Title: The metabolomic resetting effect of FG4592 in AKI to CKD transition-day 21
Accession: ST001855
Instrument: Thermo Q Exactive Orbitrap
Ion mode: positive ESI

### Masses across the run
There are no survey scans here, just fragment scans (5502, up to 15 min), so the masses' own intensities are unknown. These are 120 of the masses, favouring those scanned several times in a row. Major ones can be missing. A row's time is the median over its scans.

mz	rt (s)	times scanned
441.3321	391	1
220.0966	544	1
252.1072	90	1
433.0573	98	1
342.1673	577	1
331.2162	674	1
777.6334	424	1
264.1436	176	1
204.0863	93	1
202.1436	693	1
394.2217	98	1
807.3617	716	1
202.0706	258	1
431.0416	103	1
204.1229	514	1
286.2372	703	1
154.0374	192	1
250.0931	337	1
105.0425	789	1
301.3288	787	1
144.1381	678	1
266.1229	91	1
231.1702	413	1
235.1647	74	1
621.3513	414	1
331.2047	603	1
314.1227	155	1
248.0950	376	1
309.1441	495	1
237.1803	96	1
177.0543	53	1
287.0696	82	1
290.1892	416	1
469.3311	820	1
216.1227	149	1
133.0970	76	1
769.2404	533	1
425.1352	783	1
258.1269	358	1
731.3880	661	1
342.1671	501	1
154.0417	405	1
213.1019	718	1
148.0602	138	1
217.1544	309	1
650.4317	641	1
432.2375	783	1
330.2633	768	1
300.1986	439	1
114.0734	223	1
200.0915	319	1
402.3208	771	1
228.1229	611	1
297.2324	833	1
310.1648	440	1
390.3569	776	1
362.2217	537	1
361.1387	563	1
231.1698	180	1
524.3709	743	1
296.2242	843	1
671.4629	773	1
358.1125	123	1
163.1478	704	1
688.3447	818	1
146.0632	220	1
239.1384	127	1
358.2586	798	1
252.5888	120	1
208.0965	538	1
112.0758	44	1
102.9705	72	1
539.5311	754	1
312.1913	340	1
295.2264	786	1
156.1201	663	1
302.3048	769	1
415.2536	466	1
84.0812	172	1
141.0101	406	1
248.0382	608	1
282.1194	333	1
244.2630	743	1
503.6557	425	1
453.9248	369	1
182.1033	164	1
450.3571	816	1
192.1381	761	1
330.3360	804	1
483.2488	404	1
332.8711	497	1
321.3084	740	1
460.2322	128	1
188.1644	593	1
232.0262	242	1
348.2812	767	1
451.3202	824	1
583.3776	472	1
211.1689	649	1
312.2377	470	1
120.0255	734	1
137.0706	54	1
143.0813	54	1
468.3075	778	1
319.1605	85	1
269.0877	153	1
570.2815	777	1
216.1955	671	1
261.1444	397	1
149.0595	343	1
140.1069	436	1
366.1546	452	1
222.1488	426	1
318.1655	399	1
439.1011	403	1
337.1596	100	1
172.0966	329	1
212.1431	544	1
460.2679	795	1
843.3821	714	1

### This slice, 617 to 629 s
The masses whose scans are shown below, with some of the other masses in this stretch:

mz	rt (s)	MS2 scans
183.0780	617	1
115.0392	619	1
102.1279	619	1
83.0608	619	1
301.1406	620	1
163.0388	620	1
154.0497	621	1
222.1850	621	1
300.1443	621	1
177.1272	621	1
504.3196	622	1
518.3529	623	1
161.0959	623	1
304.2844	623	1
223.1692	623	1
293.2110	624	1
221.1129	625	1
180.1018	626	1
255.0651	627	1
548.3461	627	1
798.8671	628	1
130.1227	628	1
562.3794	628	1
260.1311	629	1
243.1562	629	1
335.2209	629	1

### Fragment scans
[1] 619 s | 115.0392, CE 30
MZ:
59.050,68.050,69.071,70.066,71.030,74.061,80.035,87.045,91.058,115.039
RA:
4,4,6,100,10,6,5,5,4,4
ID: Low-mass fragments fit 87.045 C4H7O2+. No confident formula. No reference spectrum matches. The spectrum may be mixed.

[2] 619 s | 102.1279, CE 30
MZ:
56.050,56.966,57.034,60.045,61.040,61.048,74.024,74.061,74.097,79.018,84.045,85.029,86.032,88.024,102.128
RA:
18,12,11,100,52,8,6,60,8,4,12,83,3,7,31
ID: Tentative composition C6H16N+. This spectrum alone may not be enough to confirm it. The spectrum may be mixed.

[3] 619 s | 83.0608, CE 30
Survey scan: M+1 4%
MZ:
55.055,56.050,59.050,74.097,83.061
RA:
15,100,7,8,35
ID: Mass differences fit HCN to 56.050. No confident formula. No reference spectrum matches.

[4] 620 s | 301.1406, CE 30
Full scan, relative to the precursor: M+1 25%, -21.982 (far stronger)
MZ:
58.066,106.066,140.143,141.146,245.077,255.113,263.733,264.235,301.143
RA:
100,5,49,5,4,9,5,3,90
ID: The ion is C16H22NaO4+. This ion alone may not settle the call.

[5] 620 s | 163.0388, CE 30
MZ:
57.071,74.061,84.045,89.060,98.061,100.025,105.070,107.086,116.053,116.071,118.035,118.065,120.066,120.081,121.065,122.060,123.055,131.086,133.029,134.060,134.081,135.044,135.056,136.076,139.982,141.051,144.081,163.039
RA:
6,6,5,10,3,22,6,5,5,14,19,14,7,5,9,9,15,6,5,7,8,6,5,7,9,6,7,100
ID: Low-mass fragments fit 116.071 C5H10NO2+, 98.061 C5H8NO+, 89.060 C4H9O2+, 84.045 C4H6NO+, 74.061 C3H8NO+. No confident formula. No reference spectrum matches. The spectrum may be mixed.

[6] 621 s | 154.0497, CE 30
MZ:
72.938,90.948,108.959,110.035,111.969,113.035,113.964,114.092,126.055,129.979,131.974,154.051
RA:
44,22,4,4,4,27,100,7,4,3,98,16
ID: Reads as inorganic or metal-containing ion. Confidence 0.80. The spectrum may be mixed.

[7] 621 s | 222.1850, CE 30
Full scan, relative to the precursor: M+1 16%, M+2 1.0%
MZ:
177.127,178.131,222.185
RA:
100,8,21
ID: The ion is C14H24NO+. Confidence 1.00.
Peak assignments: 177.127 C12H17O+ loss of C2H7N; 222.185 precursor

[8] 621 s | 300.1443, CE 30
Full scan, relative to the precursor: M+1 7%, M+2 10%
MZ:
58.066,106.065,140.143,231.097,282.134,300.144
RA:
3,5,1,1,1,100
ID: Mass differences fit H2O to 282.134. Low-mass fragments fit 140.143 C9H18N+, 106.065 C7H8N+. No confident formula. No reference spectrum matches.

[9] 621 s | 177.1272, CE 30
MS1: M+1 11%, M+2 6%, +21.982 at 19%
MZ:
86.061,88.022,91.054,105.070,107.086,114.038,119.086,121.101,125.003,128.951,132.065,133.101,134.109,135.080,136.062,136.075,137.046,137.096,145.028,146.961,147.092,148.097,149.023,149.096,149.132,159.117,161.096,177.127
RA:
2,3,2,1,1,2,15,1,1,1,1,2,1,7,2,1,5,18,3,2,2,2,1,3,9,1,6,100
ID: The ion is C12H17O+. Confidence 0.98.
Peak assignments: 91.054 C7H7+ loss of C5H10O; 105.070 C8H9+ loss of C4H8O; 107.086 C8H11+ loss of C4H6O; 119.086 C9H11+ loss of C3H6O; 121.101 C9H13+ loss of C3H4O; 133.101 C10H13+ loss of C2H4O; 135.080 C9H11O+ loss of C3H6; 137.096 C9H13O+ loss of C3H4; 149.096 C10H13O+ loss of C2H4; 149.132 C11H17+ loss of CO; 159.117 C12H15+ loss of H2O; 161.096 C11H13O+ loss of CH4; 177.127 precursor

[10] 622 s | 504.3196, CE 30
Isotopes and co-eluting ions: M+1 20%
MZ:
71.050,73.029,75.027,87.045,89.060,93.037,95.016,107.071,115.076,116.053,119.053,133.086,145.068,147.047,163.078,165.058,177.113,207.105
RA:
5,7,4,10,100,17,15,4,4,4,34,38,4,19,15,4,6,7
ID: Low-mass fragments fit 133.086 C6H13O3+, 89.060 C4H9O2+, 87.045 C4H7O2+, 73.029 C3H5O2+, 71.050 C4H7O+. No confident formula. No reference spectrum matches.

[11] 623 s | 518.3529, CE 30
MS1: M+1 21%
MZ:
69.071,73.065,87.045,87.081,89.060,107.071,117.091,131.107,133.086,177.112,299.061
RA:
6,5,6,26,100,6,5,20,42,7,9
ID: Likely formula C23H48O11 ([M+NH4]+, ion C23H52NO11+). Confidence 0.98. Likely class: Organooxygen compounds.
Peak assignments: 69.071 C5H9+; 73.065 C4H9O+; 87.045 C4H7O2+; 87.081 C5H11O+; 89.060 C4H9O2+; 107.071 C4H11O3+; 117.091 C6H13O2+; 131.107 C7H15O2+; 133.086 C6H13O3+; 177.112 C8H17O4+
Structure candidates for C23H48O11 [M+NH4]+, most likely first: 0.22 CCCOCCOCCOCCOCCOCCOCCOCCOCCOCCOCCO; 0.18 CC(C)OCCOCCOCCOCCOCCOCCOCCOCCOCCOCCO; 0.60 something else

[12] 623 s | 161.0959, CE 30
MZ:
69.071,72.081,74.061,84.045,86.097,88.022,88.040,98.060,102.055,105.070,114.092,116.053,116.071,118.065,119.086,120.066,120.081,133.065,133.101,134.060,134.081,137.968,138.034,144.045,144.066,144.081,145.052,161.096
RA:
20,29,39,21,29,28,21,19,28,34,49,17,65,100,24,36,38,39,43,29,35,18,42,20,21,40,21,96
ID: Mass differences fit CO to 133.101, C2H4 to 133.065. Low-mass fragments fit 133.101 C10H13+, 120.081 C8H10N+, 119.086 C9H11+, 118.065 C8H8N+, 105.070 C8H9+, 86.097 C5H12N+, 69.071 C5H9+. No confident formula. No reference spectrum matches. The spectrum may be mixed.

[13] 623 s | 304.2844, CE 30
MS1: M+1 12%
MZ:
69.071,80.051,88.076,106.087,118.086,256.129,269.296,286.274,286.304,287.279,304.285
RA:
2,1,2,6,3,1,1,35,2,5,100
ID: Likely formula C17H37NO3 ([M+H]+, ion C17H38NO3+). Confidence 0.82.
Peak assignments: 69.071 C5H9+; 88.076 C4H10NO+; 106.087 C4H12NO2+; 118.086 C5H12NO2+; 286.274 C17H36NO2+ loss of H2O; 304.285 precursor
Structure candidates for C17H37NO3 [M+H]+, most likely first: 0.20 CCCCCCCCCCCC(O)CN(CCO)CCO (in silico); 0.80 something else

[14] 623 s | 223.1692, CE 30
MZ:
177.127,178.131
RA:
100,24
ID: Likely formula C14H22O2 ([M+H]+, ion C14H23O2+). Confidence 0.82. The spectrum may be mixed.
Peak assignments: 177.127 C12H17O+ loss of C2H6O

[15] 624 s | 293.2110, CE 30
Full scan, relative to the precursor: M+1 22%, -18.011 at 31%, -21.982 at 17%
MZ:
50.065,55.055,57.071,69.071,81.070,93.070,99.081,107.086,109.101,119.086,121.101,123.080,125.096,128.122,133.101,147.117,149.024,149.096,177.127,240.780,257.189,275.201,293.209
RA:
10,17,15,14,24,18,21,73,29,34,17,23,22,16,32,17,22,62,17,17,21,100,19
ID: The ion is C18H29O3+. Confidence 1.00.
Peak assignments: 55.055 C4H7+; 57.071 C4H9+; 69.071 C5H9+; 81.070 C6H9+; 93.070 C7H9+; 99.081 C6H11O+; 107.086 C8H11+; 109.101 C8H13+; 119.086 C9H11+; 121.101 C9H13+; 123.080 C8H11O+; 125.096 C8H13O+; 133.101 C10H13+; 147.117 C11H15+; 149.096 C10H13O+; 275.201 C18H27O2+ loss of H2O; 293.209 precursor

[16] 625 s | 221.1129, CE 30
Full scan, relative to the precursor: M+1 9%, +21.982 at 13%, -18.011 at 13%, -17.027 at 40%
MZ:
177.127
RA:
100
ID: The ion is C8H17N2O5+. This scan alone may not settle the call. Much of the strong signal is not assigned to this ion.

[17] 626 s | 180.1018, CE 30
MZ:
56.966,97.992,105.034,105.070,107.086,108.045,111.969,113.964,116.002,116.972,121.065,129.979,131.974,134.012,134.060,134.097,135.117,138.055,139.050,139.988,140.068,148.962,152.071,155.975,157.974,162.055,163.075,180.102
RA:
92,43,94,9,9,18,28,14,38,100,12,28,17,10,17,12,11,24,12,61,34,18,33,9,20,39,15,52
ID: The ion is C10H14NO2+. Much of the strong signal is not assigned to this ion. The spectrum may be mixed.

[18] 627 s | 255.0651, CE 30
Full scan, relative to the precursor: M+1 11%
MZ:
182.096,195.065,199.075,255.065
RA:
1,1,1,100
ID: The ion is C15H11O4+. This scan alone may not settle the call.

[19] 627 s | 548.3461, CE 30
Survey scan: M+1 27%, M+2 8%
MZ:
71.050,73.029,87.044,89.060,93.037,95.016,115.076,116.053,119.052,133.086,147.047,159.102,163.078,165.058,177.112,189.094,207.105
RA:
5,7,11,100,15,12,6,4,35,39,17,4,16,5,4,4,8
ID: Low-mass fragments fit 133.086 C6H13O3+, 115.076 C6H11O2+, 89.060 C4H9O2+, 87.044 C4H7O2+, 73.029 C3H5O2+. No confident formula. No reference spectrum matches.

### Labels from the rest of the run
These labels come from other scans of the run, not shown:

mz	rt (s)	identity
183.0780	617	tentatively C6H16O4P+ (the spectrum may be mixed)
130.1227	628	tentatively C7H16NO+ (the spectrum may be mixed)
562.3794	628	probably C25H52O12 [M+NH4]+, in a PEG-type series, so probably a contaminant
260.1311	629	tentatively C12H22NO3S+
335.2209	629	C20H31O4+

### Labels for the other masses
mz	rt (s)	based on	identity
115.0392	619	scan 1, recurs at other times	unknown (perhaps background, or a peak's tail)
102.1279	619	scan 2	tentatively C6H16N+ (the spectrum may be mixed)
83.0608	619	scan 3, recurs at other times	unknown (perhaps background, or a peak's tail)
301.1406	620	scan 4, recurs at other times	probably C16H22NaO4+ (perhaps background, or a peak's tail)
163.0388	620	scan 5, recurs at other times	unknown (perhaps background, or a peak's tail)
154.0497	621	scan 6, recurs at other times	probably an inorganic or metal-containing ion (perhaps background, or a peak's tail)
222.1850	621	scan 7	C14H24NO+
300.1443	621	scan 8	unknown
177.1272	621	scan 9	C12H17O+
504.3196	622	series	likely an ethoxylated polymer, one of a series 44.026 Da apart in neutral mass
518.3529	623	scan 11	probably C23H48O11 [M+NH4]+, in a PEG-type series, so probably a contaminant
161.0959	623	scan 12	unknown
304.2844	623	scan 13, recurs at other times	probably C17H37NO3 [M+H]+ (perhaps background, or a peak's tail)
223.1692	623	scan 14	probably C14H22O2 [M+H]+ (the spectrum may be mixed)
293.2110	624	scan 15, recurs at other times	C18H29O3+ (perhaps background, or a peak's tail)
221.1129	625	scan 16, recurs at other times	probably C8H17N2O5+ (the spectrum may be mixed) (perhaps background, or a peak's tail)
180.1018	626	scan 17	probably C10H14NO2+ (the spectrum may be mixed)
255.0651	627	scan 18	probably C15H11O4+
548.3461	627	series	likely an ethoxylated polymer, one of a series 44.026 Da apart in neutral mass
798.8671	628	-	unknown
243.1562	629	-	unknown